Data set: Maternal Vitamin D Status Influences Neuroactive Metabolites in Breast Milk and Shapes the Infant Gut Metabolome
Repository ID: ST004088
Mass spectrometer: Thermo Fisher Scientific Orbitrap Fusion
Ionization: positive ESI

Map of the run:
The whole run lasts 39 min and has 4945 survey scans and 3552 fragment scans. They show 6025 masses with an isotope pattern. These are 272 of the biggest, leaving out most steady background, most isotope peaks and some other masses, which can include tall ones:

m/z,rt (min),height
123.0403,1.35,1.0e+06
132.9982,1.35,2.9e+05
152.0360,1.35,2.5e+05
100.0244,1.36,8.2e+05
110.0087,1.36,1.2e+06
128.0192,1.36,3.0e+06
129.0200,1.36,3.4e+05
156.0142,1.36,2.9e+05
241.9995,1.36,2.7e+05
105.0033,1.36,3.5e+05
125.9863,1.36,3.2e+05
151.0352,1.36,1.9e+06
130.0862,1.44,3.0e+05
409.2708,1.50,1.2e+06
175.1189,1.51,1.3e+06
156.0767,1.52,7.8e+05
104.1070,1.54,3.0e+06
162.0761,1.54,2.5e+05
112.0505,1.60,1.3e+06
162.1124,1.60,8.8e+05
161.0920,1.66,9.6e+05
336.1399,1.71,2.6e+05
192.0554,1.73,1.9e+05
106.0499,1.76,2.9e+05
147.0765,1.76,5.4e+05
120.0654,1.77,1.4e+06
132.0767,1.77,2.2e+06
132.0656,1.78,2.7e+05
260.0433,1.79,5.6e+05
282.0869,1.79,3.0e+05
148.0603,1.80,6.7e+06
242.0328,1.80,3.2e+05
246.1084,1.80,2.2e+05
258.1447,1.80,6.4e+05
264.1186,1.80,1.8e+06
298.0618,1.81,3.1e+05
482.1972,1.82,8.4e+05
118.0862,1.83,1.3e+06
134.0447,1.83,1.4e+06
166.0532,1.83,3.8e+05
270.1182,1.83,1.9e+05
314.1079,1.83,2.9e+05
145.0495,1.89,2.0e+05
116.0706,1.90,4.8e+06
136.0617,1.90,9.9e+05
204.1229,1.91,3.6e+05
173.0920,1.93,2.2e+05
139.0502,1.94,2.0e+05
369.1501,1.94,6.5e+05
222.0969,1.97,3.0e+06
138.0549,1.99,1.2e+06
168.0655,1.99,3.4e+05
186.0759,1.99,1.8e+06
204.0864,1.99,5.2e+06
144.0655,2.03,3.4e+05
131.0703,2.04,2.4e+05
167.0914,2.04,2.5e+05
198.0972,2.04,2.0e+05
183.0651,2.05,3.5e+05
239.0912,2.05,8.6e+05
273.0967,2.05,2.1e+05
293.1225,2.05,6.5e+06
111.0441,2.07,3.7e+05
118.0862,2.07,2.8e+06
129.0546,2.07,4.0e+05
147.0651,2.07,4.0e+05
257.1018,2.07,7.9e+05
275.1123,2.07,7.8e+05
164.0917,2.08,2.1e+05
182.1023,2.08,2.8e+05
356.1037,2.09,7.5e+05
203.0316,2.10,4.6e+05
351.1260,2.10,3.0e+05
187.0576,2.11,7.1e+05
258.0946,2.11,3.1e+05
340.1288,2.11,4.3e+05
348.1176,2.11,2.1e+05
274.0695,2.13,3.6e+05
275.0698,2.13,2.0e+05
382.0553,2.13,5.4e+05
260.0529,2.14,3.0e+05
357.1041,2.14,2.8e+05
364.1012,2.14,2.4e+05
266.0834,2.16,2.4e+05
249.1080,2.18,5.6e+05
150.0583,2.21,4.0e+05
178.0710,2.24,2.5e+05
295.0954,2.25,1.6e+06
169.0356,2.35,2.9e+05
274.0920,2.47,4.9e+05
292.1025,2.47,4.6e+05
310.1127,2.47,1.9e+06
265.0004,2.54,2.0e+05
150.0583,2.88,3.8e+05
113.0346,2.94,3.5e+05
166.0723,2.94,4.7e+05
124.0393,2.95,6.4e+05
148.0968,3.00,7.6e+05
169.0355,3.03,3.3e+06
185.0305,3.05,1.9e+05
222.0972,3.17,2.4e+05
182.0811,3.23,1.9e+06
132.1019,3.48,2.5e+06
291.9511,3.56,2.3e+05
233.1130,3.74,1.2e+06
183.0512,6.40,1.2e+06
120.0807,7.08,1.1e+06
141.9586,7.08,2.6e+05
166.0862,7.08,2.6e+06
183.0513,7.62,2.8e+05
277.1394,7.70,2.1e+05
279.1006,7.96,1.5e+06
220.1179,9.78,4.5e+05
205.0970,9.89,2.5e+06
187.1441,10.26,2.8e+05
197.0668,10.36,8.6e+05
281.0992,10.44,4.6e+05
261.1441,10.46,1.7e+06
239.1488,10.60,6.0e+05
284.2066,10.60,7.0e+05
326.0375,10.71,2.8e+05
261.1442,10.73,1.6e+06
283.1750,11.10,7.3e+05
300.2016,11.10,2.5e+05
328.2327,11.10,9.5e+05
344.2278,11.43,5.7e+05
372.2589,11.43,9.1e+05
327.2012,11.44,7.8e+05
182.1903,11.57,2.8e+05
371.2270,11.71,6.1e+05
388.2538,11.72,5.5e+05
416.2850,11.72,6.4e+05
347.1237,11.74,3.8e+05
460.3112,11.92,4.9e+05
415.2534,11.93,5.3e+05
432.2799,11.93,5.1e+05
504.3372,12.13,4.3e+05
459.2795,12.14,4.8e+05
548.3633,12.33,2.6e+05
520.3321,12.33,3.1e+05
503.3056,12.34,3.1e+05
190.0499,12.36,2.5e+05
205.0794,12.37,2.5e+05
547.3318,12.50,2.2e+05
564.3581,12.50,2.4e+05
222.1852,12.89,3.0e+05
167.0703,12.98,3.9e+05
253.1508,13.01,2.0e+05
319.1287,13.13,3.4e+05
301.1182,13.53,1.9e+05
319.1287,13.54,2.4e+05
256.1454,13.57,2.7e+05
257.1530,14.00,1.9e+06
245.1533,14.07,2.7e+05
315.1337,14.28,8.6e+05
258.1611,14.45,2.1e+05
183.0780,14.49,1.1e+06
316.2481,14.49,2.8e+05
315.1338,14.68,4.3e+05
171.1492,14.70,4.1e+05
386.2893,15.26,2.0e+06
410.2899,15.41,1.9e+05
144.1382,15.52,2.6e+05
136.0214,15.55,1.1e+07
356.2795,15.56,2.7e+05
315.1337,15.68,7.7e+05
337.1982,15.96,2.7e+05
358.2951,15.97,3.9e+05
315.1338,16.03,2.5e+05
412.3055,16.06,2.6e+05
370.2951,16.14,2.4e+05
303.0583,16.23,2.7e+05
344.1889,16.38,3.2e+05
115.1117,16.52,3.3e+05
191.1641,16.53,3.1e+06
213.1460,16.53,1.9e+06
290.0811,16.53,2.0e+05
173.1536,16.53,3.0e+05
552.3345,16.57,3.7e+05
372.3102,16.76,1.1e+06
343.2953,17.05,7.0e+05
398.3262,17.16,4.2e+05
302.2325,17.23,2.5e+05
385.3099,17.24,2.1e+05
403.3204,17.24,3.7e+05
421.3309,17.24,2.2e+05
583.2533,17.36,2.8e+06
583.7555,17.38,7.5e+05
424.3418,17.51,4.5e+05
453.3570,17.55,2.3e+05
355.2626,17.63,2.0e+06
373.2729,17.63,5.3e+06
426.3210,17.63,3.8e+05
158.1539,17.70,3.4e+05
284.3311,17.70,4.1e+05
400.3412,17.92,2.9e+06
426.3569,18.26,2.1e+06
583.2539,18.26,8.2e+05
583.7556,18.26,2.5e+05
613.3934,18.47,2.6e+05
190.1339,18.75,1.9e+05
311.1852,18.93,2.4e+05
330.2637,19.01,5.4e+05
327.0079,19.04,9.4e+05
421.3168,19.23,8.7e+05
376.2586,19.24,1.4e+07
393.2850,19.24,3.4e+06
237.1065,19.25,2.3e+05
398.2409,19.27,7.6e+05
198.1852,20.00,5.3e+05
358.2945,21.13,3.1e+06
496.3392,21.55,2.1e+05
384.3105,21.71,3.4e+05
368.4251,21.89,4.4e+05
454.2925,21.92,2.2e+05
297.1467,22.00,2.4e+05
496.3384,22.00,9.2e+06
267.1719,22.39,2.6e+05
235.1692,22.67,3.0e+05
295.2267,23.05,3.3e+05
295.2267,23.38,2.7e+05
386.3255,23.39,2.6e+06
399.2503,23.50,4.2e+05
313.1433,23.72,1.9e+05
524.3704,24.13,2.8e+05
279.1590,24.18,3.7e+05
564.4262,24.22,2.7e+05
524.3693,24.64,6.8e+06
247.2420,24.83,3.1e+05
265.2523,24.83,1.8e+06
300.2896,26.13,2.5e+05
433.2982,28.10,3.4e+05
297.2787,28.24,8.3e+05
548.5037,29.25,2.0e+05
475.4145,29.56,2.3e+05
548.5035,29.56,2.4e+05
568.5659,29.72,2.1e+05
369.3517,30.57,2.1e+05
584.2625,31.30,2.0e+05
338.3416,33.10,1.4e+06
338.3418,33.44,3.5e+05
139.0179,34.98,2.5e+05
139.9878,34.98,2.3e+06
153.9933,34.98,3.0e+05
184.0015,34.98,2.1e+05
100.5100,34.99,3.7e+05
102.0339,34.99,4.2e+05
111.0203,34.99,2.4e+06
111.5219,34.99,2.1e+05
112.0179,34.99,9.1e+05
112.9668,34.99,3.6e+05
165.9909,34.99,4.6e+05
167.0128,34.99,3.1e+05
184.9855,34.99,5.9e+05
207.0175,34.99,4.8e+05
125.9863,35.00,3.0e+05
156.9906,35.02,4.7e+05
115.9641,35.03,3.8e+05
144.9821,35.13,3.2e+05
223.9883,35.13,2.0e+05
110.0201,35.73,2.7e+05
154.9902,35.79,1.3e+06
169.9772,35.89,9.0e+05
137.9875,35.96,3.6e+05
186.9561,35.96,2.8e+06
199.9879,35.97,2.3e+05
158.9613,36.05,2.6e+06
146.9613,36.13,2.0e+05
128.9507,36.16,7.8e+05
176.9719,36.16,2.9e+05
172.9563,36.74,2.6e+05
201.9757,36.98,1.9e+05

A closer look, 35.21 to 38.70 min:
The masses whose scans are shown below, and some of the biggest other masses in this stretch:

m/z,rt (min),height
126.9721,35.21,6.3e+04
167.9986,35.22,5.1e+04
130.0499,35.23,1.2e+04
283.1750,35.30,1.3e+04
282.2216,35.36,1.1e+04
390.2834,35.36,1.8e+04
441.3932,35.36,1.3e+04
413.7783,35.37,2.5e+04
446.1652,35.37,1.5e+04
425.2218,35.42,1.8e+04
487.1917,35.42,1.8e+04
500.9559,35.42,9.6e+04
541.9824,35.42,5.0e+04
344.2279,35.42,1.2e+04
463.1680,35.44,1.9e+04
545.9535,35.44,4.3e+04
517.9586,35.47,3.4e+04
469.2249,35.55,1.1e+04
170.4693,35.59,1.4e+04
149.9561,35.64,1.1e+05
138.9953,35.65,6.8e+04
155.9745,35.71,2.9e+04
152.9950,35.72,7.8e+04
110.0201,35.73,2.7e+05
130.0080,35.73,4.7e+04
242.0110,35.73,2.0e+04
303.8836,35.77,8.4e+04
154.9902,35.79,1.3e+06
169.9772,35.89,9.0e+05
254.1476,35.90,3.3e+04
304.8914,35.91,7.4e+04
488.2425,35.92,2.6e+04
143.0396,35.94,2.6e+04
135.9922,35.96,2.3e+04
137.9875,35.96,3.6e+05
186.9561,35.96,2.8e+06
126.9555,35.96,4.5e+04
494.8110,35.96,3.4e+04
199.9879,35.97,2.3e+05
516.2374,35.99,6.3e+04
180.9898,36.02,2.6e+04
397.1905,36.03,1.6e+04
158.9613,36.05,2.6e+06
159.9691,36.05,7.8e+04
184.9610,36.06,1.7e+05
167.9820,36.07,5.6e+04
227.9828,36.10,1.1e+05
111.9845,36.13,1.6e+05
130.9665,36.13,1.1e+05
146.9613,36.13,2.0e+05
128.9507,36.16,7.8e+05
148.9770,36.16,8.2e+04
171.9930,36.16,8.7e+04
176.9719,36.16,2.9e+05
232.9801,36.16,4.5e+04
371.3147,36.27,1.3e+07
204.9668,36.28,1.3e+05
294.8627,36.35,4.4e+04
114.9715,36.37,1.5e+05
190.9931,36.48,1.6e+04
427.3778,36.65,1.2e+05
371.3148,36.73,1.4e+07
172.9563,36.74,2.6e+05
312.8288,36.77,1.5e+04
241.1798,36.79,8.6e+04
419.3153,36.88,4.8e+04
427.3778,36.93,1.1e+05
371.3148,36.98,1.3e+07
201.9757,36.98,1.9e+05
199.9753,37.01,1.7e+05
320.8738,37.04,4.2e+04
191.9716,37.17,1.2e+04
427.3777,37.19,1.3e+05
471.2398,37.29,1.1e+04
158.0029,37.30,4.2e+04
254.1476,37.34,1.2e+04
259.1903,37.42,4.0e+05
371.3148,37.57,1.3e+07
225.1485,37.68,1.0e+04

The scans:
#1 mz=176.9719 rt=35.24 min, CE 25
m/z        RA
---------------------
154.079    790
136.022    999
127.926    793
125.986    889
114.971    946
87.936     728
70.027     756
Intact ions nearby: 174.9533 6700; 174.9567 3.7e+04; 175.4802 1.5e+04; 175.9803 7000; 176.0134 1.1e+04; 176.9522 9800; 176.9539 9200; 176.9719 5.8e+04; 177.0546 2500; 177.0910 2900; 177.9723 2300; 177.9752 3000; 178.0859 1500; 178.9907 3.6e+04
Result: Reads as inorganic or metal-containing ion. A better scan would help confirm this. (p = 0.78)

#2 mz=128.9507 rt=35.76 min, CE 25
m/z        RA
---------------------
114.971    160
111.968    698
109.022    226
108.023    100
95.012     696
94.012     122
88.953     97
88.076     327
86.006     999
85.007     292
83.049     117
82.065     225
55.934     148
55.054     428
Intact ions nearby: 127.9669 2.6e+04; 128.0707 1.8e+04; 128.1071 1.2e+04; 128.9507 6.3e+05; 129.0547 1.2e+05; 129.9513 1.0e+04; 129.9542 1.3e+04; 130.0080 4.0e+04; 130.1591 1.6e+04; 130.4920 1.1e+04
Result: No formula scored well. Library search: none.

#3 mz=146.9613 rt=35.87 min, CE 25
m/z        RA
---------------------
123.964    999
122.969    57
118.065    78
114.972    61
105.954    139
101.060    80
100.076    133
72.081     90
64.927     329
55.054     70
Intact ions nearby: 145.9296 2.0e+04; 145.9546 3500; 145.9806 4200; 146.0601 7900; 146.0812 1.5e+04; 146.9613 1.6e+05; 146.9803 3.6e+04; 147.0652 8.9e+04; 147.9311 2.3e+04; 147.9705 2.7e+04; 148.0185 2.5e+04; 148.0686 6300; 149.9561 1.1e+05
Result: No formula scored well. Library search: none.

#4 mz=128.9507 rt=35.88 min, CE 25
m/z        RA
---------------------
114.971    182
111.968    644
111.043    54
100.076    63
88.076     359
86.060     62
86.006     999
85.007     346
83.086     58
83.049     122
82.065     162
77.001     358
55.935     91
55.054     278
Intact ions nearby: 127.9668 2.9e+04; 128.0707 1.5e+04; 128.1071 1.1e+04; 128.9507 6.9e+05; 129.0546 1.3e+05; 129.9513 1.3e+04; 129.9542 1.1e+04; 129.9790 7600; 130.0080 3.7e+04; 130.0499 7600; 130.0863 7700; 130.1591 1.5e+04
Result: No formula scored well. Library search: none.

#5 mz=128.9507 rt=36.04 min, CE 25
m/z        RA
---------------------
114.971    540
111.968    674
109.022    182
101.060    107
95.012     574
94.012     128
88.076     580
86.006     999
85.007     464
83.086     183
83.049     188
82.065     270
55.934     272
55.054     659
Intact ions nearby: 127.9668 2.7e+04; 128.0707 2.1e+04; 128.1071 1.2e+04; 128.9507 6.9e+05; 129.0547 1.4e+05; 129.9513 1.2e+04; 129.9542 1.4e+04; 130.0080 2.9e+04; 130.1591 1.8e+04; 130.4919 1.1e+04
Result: No formula scored well. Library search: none.

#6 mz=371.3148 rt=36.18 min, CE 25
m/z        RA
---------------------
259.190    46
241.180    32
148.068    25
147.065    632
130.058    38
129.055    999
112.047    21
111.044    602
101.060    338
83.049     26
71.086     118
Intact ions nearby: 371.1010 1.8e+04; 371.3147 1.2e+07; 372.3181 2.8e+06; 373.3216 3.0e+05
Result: [M+H]+, C22H42O4, CCCCC(CC)COC(=O)CCCCC(=O)OCC(CC)CCCC, Di(2-ethylhexyl) adipate [level 2].
Peaks:
- m/z 259.190 C14H27O4+ loss of C8H16
- m/z 241.180 C14H25O3+ loss of C8H18O
- m/z 147.065 C6H11O4+
- m/z 129.055 C6H9O3+
- m/z 111.044 C6H7O2+
- m/z 101.060 C5H9O2+
- m/z 83.049 C5H7O+
- m/z 71.086 C5H11+

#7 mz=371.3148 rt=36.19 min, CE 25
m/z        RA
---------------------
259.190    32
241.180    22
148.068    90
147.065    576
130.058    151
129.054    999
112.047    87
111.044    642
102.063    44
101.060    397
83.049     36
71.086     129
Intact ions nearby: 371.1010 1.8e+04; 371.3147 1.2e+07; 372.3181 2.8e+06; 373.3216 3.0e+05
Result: Level 2: Di(2-ethylhexyl) adipate | C22H42O4 | [M+H]+ | CCCCC(CC)COC(=O)CCCCC(=O)OCC(CC)CCCC. (Lipids and lipid-like molecules > Fatty Acyls).
Peaks:
- m/z 259.190 C14H27O4+ loss of C8H16
- m/z 241.180 C14H25O3+ loss of C8H18O
- m/z 147.065 C6H11O4+
- m/z 129.054 C6H9O3+
- m/z 111.044 C6H7O2+
- m/z 101.060 C5H9O2+
- m/z 83.049 C5H7O+
- m/z 71.086 C5H11+

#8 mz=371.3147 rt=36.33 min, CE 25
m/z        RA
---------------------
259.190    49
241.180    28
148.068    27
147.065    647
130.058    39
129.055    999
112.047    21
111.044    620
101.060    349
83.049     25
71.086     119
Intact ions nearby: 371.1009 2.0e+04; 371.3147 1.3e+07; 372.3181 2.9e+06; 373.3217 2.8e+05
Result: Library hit: Di(2-ethylhexyl) adipate; C22H42O4; [M+H]+; C(=O)(CCCCC(=O)OCC(CC)CCCC)OCC(CC)CCCC.
Peaks:
- m/z 259.190 C14H27O4+ loss of C8H16
- m/z 241.180 C14H25O3+ loss of C8H18O
- m/z 147.065 C6H11O4+
- m/z 129.055 C6H9O3+
- m/z 111.044 C6H7O2+
- m/z 101.060 C5H9O2+
- m/z 83.049 C5H7O+
- m/z 71.086 C5H11+

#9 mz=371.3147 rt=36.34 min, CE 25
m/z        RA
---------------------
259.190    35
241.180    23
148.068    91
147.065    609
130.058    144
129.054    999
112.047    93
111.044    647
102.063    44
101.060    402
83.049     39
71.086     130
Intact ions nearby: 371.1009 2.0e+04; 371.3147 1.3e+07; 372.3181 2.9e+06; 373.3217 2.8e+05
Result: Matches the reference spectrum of Di(2-ethylhexyl) adipate. Formula C22H42O4, ion [M+H]+, structure C(CCC(=O)OCC(CC)CCCC)CC(=O)OCC(CC)CCCC. Belongs to Lipids and lipid-like molecules / Fatty Acyls.
Peaks:
- m/z 259.190 C14H27O4+ loss of C8H16
- m/z 241.180 C14H25O3+ loss of C8H18O
- m/z 147.065 C6H11O4+
- m/z 129.054 C6H9O3+
- m/z 111.044 C6H7O2+
- m/z 101.060 C5H9O2+
- m/z 83.049 C5H7O+
- m/z 71.086 C5H11+

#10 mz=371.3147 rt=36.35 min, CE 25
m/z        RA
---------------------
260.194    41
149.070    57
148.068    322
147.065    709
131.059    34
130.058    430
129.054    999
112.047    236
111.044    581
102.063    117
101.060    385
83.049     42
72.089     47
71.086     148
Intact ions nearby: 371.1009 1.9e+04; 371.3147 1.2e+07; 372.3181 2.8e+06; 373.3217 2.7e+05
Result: C22H42O4, [M+H]+: Di(2-ethylhexyl) adipate or an isomer (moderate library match). CCCCC(CC)COC(=O)CCCCC(=O)OCC(CC)CCCC.
Peaks:
- m/z 147.065 C6H11O4+
- m/z 129.054 C6H9O3+
- m/z 111.044 C6H7O2+
- m/z 101.060 C5H9O2+
- m/z 83.049 C5H7O+
- m/z 71.086 C5H11+

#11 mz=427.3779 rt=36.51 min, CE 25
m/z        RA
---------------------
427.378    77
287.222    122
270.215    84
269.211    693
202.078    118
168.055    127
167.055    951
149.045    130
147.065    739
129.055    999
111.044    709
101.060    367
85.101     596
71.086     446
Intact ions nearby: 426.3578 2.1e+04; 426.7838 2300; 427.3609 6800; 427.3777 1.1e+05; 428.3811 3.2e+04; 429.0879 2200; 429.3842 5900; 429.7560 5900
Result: Likely formula C26H50O4 ([M+H]+, ion C26H51O4+). (p = 0.99). Likely class: Fatty Acyls.
Peaks:
- m/z 427.378 precursor
- m/z 287.222 C16H31O4+ loss of C10H20
- m/z 269.211 C16H29O3+ loss of C10H22O
- m/z 147.065 C6H11O4+
- m/z 129.055 C6H9O3+
- m/z 111.044 C6H7O2+
- m/z 101.060 C5H9O2+
- m/z 85.101 C6H13+
- m/z 71.086 C5H11+
Chance of each structure for C26H50O4 [M+H]+:
- bis(8-methylnonyl) hexanedioate, CC(C)CCCCCCCOC(=O)CCCCC(=O)OCCCCCCCC(C)C (13%)
- didecyl hexanedioate, CCCCCCCCCCOC(=O)CCCCC(=O)OCCCCCCCCCC (5%)
- CC(C)CCCC(C)CCOC(=O)CCCCC(=O)OCCC(C)CCCC(C)C (in silico) (4%)
- bis(5-methyl-2-propan-2-ylhexyl) hexanedioate, CC(C)CCC(COC(=O)CCCCC(=O)OCC(CCC(C)C)C(C)C)C(C)C (4%)
- bis(2-ethyloctyl) hexanedioate, CCCCCCC(CC)COC(=O)CCCCC(=O)OCC(CC)CCCCCC (4%)
- other (70%)

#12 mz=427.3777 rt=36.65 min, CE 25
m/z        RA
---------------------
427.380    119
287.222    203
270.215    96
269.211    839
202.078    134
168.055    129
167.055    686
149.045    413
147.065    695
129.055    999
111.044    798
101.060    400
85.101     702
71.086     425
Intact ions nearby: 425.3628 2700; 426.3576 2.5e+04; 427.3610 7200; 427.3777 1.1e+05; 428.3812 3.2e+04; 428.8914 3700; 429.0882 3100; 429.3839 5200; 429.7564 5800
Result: Likely formula C26H50O4 ([M+H]+, ion C26H51O4+). (p = 0.99). Likely class: Fatty Acyls.
Peaks:
- m/z 427.380 precursor
- m/z 287.222 C16H31O4+ loss of C10H20
- m/z 269.211 C16H29O3+ loss of C10H22O
- m/z 147.065 C6H11O4+
- m/z 129.055 C6H9O3+
- m/z 111.044 C6H7O2+
- m/z 101.060 C5H9O2+
- m/z 85.101 C6H13+
- m/z 71.086 C5H11+
Chance of each structure for C26H50O4 [M+H]+:
- bis(8-methylnonyl) hexanedioate, CC(C)CCCCCCCOC(=O)CCCCC(=O)OCCCCCCCC(C)C (13%)
- didecyl hexanedioate, CCCCCCCCCCOC(=O)CCCCC(=O)OCCCCCCCCCC (5%)
- CC(C)CCCC(C)CCOC(=O)CCCCC(=O)OCCC(C)CCCC(C)C (in silico) (4%)
- bis(5-methyl-2-propan-2-ylhexyl) hexanedioate, CC(C)CCC(COC(=O)CCCCC(=O)OCC(CCC(C)C)C(C)C)C(C)C (4%)
- bis(2-ethyloctyl) hexanedioate, CCCCCCC(CC)COC(=O)CCCCC(=O)OCC(CC)CCCCCC (4%)
- other (70%)

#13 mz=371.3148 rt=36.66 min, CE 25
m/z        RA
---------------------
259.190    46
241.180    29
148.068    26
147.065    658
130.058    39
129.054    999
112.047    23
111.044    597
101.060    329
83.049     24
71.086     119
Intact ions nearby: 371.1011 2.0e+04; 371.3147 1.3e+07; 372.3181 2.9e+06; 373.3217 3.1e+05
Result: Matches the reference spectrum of Di(2-ethylhexyl) adipate. Formula C22H42O4, ion [M+H]+, structure CCCCC(CC)COC(=O)CCCCC(=O)OCC(CC)CCCC.
Peaks:
- m/z 259.190 C14H27O4+ loss of C8H16
- m/z 241.180 C14H25O3+ loss of C8H18O
- m/z 147.065 C6H11O4+
- m/z 129.054 C6H9O3+
- m/z 111.044 C6H7O2+
- m/z 101.060 C5H9O2+
- m/z 83.049 C5H7O+
- m/z 71.086 C5H11+

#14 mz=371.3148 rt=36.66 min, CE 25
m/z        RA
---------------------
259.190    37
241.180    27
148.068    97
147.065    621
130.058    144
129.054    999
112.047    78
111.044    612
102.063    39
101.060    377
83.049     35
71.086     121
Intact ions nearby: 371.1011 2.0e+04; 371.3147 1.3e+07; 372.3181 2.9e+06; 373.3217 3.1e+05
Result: Level 2: Di(2-ethylhexyl) adipate | C22H42O4 | [M+H]+ | CCCCC(CC)COC(=O)CCCCC(=O)OCC(CC)CCCC. Compound class: Lipids and lipid-like molecules / Fatty Acyls.
Peaks:
- m/z 259.190 C14H27O4+ loss of C8H16
- m/z 241.180 C14H25O3+ loss of C8H18O
- m/z 147.065 C6H11O4+
- m/z 129.054 C6H9O3+
- m/z 111.044 C6H7O2+
- m/z 101.060 C5H9O2+
- m/z 83.049 C5H7O+
- m/z 71.086 C5H11+

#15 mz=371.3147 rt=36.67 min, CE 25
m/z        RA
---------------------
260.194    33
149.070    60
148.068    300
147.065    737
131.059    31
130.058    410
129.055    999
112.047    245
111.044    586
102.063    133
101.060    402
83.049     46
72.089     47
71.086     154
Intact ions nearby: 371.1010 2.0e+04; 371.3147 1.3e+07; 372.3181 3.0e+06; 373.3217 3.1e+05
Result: Level 3: C22H42O4 | [M+H]+ | Di(2-ethylhexyl) adipate or isomer | CCCCC(CC)COC(=O)CCCCC(=O)OCC(CC)CCCC. Belongs to Lipids and lipid-like molecules > Fatty Acyls.
Peaks:
- m/z 147.065 C6H11O4+
- m/z 129.055 C6H9O3+
- m/z 111.044 C6H7O2+
- m/z 101.060 C5H9O2+
- m/z 83.049 C5H7O+
- m/z 71.086 C5H11+

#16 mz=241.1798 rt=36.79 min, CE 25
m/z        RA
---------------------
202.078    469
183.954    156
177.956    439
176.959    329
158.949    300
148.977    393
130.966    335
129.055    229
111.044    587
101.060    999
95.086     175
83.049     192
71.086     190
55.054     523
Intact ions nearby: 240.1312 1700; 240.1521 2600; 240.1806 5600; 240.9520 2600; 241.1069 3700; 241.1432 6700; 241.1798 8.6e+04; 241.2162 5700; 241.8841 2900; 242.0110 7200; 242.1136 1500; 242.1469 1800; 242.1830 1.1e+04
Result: The ion is C14H25O3+. This ion alone may not settle the call. (p = 0.96).
Peaks:
- m/z 129.055 C6H9O3+ loss of C8H16
- m/z 111.044 C6H7O2+ loss of C8H18O
- m/z 101.060 C5H9O2+ loss of C9H16O
- m/z 95.086 C7H11+ loss of C7H14O3
- m/z 83.049 C5H7O+ loss of C9H18O2
- m/z 71.086 C5H11+ loss of C9H14O3
- m/z 55.054 C4H7+ loss of C10H18O3

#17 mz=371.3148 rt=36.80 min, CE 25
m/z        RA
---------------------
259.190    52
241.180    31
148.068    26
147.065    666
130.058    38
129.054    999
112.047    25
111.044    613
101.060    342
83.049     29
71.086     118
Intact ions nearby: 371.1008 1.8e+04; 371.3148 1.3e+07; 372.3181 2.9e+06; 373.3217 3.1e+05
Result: C22H42O4, seen as [M+H]+. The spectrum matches Di(2-ethylhexyl) adipate, CCCCC(CC)COC(=O)CCCCC(=O)OCC(CC)CCCC (MSI level 2). (Lipids and lipid-like molecules > Fatty Acyls).
Peaks:
- m/z 259.190 C14H27O4+ loss of C8H16
- m/z 241.180 C14H25O3+ loss of C8H18O
- m/z 147.065 C6H11O4+
- m/z 129.054 C6H9O3+
- m/z 111.044 C6H7O2+
- m/z 101.060 C5H9O2+
- m/z 83.049 C5H7O+
- m/z 71.086 C5H11+

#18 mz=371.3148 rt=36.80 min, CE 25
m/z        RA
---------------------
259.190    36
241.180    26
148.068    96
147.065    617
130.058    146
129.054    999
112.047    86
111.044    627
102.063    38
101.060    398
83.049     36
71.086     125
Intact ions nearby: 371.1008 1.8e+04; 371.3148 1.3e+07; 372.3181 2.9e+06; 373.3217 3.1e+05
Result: C22H42O4, seen as [M+H]+. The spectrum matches Di(2-ethylhexyl) adipate, CCCCC(CC)COC(=O)CCCCC(=O)OCC(CC)CCCC (MSI level 2). Belongs to Lipids and lipid-like molecules / Fatty Acyls.
Peaks:
- m/z 259.190 C14H27O4+ loss of C8H16
- m/z 241.180 C14H25O3+ loss of C8H18O
- m/z 147.065 C6H11O4+
- m/z 129.054 C6H9O3+
- m/z 111.044 C6H7O2+
- m/z 101.060 C5H9O2+
- m/z 83.049 C5H7O+
- m/z 71.086 C5H11+

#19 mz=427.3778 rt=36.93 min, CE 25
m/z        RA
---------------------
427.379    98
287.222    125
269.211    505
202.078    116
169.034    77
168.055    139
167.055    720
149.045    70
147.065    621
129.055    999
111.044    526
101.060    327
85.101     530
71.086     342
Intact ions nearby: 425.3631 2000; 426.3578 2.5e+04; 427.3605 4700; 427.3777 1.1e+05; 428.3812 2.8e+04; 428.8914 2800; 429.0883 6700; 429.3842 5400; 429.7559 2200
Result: Likely formula C26H50O4 ([M+H]+, ion C26H51O4+). (p = 0.99). Likely class: Fatty Acyls.
Peaks:
- m/z 427.379 precursor
- m/z 287.222 C16H31O4+ loss of C10H20
- m/z 269.211 C16H29O3+ loss of C10H22O
- m/z 147.065 C6H11O4+
- m/z 129.055 C6H9O3+
- m/z 111.044 C6H7O2+
- m/z 101.060 C5H9O2+
- m/z 85.101 C6H13+
- m/z 71.086 C5H11+
Chance of each structure for C26H50O4 [M+H]+:
- bis(8-methylnonyl) hexanedioate, CC(C)CCCCCCCOC(=O)CCCCC(=O)OCCCCCCCC(C)C (13%)
- didecyl hexanedioate, CCCCCCCCCCOC(=O)CCCCC(=O)OCCCCCCCCCC (5%)
- CC(C)CCCC(C)CCOC(=O)CCCCC(=O)OCCC(C)CCCC(C)C (in silico) (4%)
- bis(5-methyl-2-propan-2-ylhexyl) hexanedioate, CC(C)CCC(COC(=O)CCCCC(=O)OCC(CCC(C)C)C(C)C)C(C)C (4%)
- bis(2-ethyloctyl) hexanedioate, CCCCCCC(CC)COC(=O)CCCCC(=O)OCC(CC)CCCCCC (4%)
- other (70%)

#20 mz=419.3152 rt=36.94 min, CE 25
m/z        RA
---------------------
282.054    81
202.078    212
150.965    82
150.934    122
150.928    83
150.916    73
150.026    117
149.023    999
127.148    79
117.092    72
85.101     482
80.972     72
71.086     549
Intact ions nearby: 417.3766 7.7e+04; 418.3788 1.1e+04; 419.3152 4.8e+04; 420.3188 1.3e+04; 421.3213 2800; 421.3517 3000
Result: [M+H]+ of C26H42O4; probably Diisononyl phthalate, CC(C)CCCCCCOC(=O)c1ccccc1C(=O)OCCCCCCC(C)C or a near isomer. (p = 0.81).
Peaks:
- m/z 149.023 C8H5O3+
- m/z 127.148 C9H19+
- m/z 85.101 C6H13+
- m/z 71.086 C5H11+
Chance of each structure for C26H42O4 [M+H]+:
- Diisononyl phthalate, CC(C)CCCCCCOC(=O)c1ccccc1C(=O)OCCCCCCC(C)C (20%)
- Bis(3,5,5-trimethylhexyl) phthalate, CC(CCOC(=O)c1ccccc1C(=O)OCCC(C)CC(C)(C)C)CC(C)(C)C (9%)
- bis(2,4-dimethylheptyl) benzene-1,2-dicarboxylate, CCCC(C)CC(C)COC(=O)c1ccccc1C(=O)OCC(C)CC(C)CCC (5%)
- Dinonyl phthalate, CCCCCCCCCOC(=O)c1ccccc1C(=O)OCCCCCCCCC (4%)
- other (62%)

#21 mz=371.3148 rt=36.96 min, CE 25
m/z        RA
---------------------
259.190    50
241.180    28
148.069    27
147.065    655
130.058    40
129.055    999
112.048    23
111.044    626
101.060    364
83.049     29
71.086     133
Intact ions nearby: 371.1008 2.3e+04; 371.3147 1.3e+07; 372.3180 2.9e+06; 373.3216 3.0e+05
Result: Putatively Di(2-ethylhexyl) adipate (C22H42O4, [M+H]+): O=C(CCCCC(=O)OCC(CC)CCCC)OCC(CC)CCCC. Compound class: Lipids and lipid-like molecules > Fatty Acyls.
Peaks:
- m/z 259.190 C14H27O4+ loss of C8H16
- m/z 241.180 C14H25O3+ loss of C8H18O
- m/z 147.065 C6H11O4+
- m/z 129.055 C6H9O3+
- m/z 111.044 C6H7O2+
- m/z 101.060 C5H9O2+
- m/z 83.049 C5H7O+
- m/z 71.086 C5H11+

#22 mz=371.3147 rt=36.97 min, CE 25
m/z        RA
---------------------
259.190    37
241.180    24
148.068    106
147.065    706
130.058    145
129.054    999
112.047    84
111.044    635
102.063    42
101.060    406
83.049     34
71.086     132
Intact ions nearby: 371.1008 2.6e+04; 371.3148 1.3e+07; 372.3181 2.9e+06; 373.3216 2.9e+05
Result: C22H42O4, seen as [M+H]+. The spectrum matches Di(2-ethylhexyl) adipate, CCCCC(CC)COC(=O)CCCCC(=O)OCC(CC)CCCC (MSI level 2).
Peaks:
- m/z 259.190 C14H27O4+ loss of C8H16
- m/z 241.180 C14H25O3+ loss of C8H18O
- m/z 147.065 C6H11O4+
- m/z 129.054 C6H9O3+
- m/z 111.044 C6H7O2+
- m/z 101.060 C5H9O2+
- m/z 83.049 C5H7O+
- m/z 71.086 C5H11+

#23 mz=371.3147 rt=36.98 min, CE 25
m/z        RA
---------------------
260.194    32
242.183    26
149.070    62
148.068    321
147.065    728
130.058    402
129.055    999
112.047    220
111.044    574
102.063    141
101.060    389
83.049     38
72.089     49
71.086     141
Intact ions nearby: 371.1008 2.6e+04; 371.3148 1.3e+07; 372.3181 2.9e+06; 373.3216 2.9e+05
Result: Level 3: C22H42O4 | [M+H]+ | Di(2-ethylhexyl) adipate or isomer | CCCCC(CC)COC(=O)CCCCC(=O)OCC(CC)CCCC.
Peaks:
- m/z 147.065 C6H11O4+
- m/z 129.055 C6H9O3+
- m/z 111.044 C6H7O2+
- m/z 101.060 C5H9O2+
- m/z 83.049 C5H7O+
- m/z 71.086 C5H11+

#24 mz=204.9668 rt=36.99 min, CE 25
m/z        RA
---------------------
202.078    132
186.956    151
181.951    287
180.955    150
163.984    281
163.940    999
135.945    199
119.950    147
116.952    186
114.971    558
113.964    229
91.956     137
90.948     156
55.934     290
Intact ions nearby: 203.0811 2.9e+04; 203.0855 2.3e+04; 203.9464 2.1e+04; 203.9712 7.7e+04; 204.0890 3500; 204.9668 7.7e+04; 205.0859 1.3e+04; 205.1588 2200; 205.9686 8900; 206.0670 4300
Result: Reads as inorganic or metal-containing ion. (p = 0.80)

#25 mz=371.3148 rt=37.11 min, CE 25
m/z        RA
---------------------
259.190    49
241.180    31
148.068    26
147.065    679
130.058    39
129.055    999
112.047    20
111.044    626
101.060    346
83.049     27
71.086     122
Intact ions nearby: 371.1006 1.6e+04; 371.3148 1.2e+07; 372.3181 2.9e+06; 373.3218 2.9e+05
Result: Level 2: Di(2-ethylhexyl) adipate | C22H42O4 | [M+H]+ | CCCCC(CC)COC(=O)CCCCC(=O)OCC(CC)CCCC.
Peaks:
- m/z 259.190 C14H27O4+ loss of C8H16
- m/z 241.180 C14H25O3+ loss of C8H18O
- m/z 147.065 C6H11O4+
- m/z 129.055 C6H9O3+
- m/z 111.044 C6H7O2+
- m/z 101.060 C5H9O2+
- m/z 83.049 C5H7O+
- m/z 71.086 C5H11+

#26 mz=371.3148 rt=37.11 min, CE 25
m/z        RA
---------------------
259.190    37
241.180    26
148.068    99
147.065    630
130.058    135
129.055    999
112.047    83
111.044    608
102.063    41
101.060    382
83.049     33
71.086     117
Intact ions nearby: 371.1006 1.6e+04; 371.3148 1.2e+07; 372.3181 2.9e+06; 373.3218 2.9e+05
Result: Di(2-ethylhexyl) adipate, C22H42O4, [M+H]+, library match (level 2). SMILES CCC(CCCC)COC(=O)CCCCC(=O)OCC(CC)CCCC. Class: Lipids and lipid-like molecules > Fatty Acyls.
Peaks:
- m/z 259.190 C14H27O4+ loss of C8H16
- m/z 241.180 C14H25O3+ loss of C8H18O
- m/z 147.065 C6H11O4+
- m/z 129.055 C6H9O3+
- m/z 111.044 C6H7O2+
- m/z 101.060 C5H9O2+
- m/z 83.049 C5H7O+
- m/z 71.086 C5H11+

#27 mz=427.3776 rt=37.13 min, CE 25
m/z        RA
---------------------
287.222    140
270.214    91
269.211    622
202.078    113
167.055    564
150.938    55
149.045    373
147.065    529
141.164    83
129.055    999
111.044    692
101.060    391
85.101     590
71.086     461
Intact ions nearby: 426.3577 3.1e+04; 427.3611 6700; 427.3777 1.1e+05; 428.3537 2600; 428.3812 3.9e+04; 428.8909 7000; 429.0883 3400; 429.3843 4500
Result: Likely formula C26H50O4 ([M+H]+, ion C26H51O4+). (p = 0.99).
Peaks:
- m/z 287.222 C16H31O4+ loss of C10H20
- m/z 269.211 C16H29O3+ loss of C10H22O
- m/z 147.065 C6H11O4+
- m/z 141.164 C10H21+
- m/z 129.055 C6H9O3+
- m/z 111.044 C6H7O2+
- m/z 101.060 C5H9O2+
- m/z 85.101 C6H13+
- m/z 71.086 C5H11+
Chance of each structure for C26H50O4 [M+H]+:
- bis(8-methylnonyl) hexanedioate, CC(C)CCCCCCCOC(=O)CCCCC(=O)OCCCCCCCC(C)C (13%)
- didecyl hexanedioate, CCCCCCCCCCOC(=O)CCCCC(=O)OCCCCCCCCCC (5%)
- CC(C)CCCC(C)CCOC(=O)CCCCC(=O)OCCC(C)CCCC(C)C (in silico) (4%)
- bis(5-methyl-2-propan-2-ylhexyl) hexanedioate, CC(C)CCC(COC(=O)CCCCC(=O)OCC(CCC(C)C)C(C)C)C(C)C (4%)
- bis(2-ethyloctyl) hexanedioate, CCCCCCC(CC)COC(=O)CCCCC(=O)OCC(CC)CCCCCC (4%)
- other (70%)

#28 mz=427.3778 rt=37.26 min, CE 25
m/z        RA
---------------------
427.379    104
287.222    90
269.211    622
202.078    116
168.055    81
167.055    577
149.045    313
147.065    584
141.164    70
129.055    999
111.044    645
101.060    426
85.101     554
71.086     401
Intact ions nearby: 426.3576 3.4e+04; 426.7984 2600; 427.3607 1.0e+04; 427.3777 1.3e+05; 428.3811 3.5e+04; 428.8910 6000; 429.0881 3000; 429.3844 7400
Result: Likely formula C26H50O4 ([M+H]+, ion C26H51O4+). (p = 0.99). Likely class: Fatty Acyls.
Peaks:
- m/z 427.379 precursor
- m/z 287.222 C16H31O4+ loss of C10H20
- m/z 269.211 C16H29O3+ loss of C10H22O
- m/z 147.065 C6H11O4+
- m/z 141.164 C10H21+
- m/z 129.055 C6H9O3+
- m/z 111.044 C6H7O2+
- m/z 101.060 C5H9O2+
- m/z 85.101 C6H13+
- m/z 71.086 C5H11+
Chance of each structure for C26H50O4 [M+H]+:
- bis(8-methylnonyl) hexanedioate, CC(C)CCCCCCCOC(=O)CCCCC(=O)OCCCCCCCC(C)C (13%)
- didecyl hexanedioate, CCCCCCCCCCOC(=O)CCCCC(=O)OCCCCCCCCCC (5%)
- CC(C)CCCC(C)CCOC(=O)CCCCC(=O)OCCC(C)CCCC(C)C (in silico) (4%)
- bis(5-methyl-2-propan-2-ylhexyl) hexanedioate, CC(C)CCC(COC(=O)CCCCC(=O)OCC(CCC(C)C)C(C)C)C(C)C (4%)
- bis(2-ethyloctyl) hexanedioate, CCCCCCC(CC)COC(=O)CCCCC(=O)OCC(CC)CCCCCC (4%)
- other (70%)

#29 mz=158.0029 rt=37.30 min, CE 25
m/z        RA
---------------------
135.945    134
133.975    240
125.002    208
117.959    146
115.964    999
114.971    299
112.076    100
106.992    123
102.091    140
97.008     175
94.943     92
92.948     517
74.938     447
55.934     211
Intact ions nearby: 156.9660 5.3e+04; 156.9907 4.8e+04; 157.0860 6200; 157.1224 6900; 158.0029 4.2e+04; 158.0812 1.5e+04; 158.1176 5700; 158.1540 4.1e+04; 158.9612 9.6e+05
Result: Reads as inorganic or metal-containing ion. (p = 0.80) The spectrum may be mixed.

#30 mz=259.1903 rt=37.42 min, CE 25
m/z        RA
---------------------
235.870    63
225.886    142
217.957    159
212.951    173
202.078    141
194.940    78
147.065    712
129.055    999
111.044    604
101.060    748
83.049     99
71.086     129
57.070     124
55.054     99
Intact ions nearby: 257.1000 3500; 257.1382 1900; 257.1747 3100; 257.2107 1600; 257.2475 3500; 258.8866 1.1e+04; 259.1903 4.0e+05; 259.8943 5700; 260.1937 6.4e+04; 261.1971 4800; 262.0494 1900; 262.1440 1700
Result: The ion is C14H27O4+. (p = 1.00).
Peaks:
- m/z 147.065 C6H11O4+ loss of C8H16
- m/z 129.055 C6H9O3+ loss of C8H18O
- m/z 111.044 C6H7O2+
- m/z 101.060 C5H9O2+ loss of C9H18O2
- m/z 83.049 C5H7O+ loss of C9H20O3
- m/z 71.086 C5H11+ loss of C9H16O4
- m/z 57.070 C4H9+
- m/z 55.054 C4H7+

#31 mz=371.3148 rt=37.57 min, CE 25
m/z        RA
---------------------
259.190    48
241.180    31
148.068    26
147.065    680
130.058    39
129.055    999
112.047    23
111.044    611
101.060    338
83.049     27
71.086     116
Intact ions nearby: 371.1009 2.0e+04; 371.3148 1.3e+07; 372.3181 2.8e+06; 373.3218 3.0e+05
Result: [M+H]+ of Di(2-ethylhexyl) adipate (C22H42O4); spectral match. C(CCC)C(CC)COC(=O)CCCCC(=O)OCC(CC)CCCC. Compound class: Fatty Acyls.
Peaks:
- m/z 259.190 C14H27O4+ loss of C8H16
- m/z 241.180 C14H25O3+ loss of C8H18O
- m/z 147.065 C6H11O4+
- m/z 129.055 C6H9O3+
- m/z 111.044 C6H7O2+
- m/z 101.060 C5H9O2+
- m/z 83.049 C5H7O+
- m/z 71.086 C5H11+

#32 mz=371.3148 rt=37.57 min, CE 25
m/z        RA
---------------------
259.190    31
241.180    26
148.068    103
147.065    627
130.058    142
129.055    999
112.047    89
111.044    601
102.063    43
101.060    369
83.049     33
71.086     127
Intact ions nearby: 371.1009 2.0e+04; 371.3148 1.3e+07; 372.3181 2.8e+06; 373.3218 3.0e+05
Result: Neutral formula C22H42O4 ([M+H]+); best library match Di(2-ethylhexyl) adipate, SMILES CCCCC(CC)COC(=O)CCCCC(=O)OCC(CC)CCCC. Belongs to Lipids and lipid-like molecules / Fatty Acyls.
Peaks:
- m/z 259.190 C14H27O4+ loss of C8H16
- m/z 241.180 C14H25O3+ loss of C8H18O
- m/z 147.065 C6H11O4+
- m/z 129.055 C6H9O3+
- m/z 111.044 C6H7O2+
- m/z 101.060 C5H9O2+
- m/z 83.049 C5H7O+
- m/z 71.086 C5H11+

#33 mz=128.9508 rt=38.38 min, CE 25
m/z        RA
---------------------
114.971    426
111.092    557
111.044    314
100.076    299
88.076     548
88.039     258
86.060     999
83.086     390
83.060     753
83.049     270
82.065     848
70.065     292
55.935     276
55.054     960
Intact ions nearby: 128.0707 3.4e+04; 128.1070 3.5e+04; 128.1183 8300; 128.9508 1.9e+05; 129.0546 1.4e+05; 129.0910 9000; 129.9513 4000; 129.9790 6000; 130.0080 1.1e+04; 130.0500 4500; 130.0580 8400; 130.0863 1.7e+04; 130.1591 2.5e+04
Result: No formula scored well. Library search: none.

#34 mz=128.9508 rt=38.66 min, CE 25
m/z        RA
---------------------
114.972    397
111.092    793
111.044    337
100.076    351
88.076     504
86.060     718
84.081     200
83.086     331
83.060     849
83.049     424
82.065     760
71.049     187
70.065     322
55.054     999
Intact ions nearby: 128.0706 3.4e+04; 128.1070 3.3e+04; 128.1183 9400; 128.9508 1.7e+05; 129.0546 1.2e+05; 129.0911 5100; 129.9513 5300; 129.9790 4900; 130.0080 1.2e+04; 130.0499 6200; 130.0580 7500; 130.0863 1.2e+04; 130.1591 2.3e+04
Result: No formula scored well. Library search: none.

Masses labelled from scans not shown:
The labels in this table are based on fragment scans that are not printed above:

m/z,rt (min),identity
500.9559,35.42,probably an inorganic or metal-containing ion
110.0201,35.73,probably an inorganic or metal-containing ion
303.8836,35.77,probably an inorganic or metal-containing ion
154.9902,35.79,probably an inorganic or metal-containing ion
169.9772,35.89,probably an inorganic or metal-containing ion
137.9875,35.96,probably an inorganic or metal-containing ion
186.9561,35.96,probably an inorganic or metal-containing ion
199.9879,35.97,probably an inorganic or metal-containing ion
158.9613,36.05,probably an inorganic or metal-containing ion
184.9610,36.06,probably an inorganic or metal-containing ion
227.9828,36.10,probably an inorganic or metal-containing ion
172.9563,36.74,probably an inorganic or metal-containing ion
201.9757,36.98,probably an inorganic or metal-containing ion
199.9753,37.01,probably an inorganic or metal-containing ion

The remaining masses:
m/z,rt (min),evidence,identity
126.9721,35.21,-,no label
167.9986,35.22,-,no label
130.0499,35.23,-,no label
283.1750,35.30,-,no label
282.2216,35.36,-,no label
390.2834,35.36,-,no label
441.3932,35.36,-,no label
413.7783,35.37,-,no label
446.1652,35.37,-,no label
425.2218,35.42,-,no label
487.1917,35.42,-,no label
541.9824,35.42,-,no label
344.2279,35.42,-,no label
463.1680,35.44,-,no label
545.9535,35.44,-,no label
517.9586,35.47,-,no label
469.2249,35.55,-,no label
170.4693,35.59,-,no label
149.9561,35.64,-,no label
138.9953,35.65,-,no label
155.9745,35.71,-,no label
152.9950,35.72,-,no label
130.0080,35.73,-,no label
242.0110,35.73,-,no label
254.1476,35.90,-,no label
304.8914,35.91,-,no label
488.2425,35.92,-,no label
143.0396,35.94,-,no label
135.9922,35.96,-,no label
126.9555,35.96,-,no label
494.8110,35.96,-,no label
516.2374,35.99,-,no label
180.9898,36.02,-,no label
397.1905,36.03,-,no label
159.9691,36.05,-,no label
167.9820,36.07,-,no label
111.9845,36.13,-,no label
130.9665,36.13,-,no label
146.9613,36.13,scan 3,no label
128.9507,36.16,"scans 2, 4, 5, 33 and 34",no label
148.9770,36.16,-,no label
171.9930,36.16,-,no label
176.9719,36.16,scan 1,probably an inorganic or metal-containing ion
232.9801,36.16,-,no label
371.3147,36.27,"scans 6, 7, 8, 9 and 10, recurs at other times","putatively Di(2-ethylhexyl) adipate, C22H42O4 [M+H]+, usually a lab contaminant (perhaps background, or a peak's tail)"
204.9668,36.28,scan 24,probably an inorganic or metal-containing ion
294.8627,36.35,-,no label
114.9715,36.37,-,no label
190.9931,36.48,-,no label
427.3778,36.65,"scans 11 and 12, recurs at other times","probably C26H50O4 [M+H]+ (perhaps background, or a peak's tail)"
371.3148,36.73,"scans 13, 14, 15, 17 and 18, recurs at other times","putatively Di(2-ethylhexyl) adipate, C22H42O4 [M+H]+, usually a lab contaminant (perhaps background, or a peak's tail)"
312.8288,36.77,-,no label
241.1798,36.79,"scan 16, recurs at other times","probably C14H25O3+ (perhaps background, or a peak's tail)"
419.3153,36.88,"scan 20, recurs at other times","likely Diisononyl phthalate or an isomer, C26H42O4 [M+H]+, usually a lab contaminant (perhaps background, or a peak's tail)"
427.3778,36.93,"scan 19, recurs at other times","probably C26H50O4 [M+H]+ (perhaps background, or a peak's tail)"
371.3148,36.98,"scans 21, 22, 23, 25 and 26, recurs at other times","putatively Di(2-ethylhexyl) adipate, C22H42O4 [M+H]+, usually a lab contaminant (perhaps background, or a peak's tail)"
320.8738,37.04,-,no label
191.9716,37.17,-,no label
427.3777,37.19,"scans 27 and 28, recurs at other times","probably C26H50O4 [M+H]+ (perhaps background, or a peak's tail)"
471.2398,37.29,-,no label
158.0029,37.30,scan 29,probably an inorganic or metal-containing ion
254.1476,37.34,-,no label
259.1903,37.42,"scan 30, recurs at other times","C14H27O4+ (perhaps background, or a peak's tail)"
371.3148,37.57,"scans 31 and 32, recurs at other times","putatively Di(2-ethylhexyl) adipate, C22H42O4 [M+H]+, usually a lab contaminant (perhaps background, or a peak's tail)"
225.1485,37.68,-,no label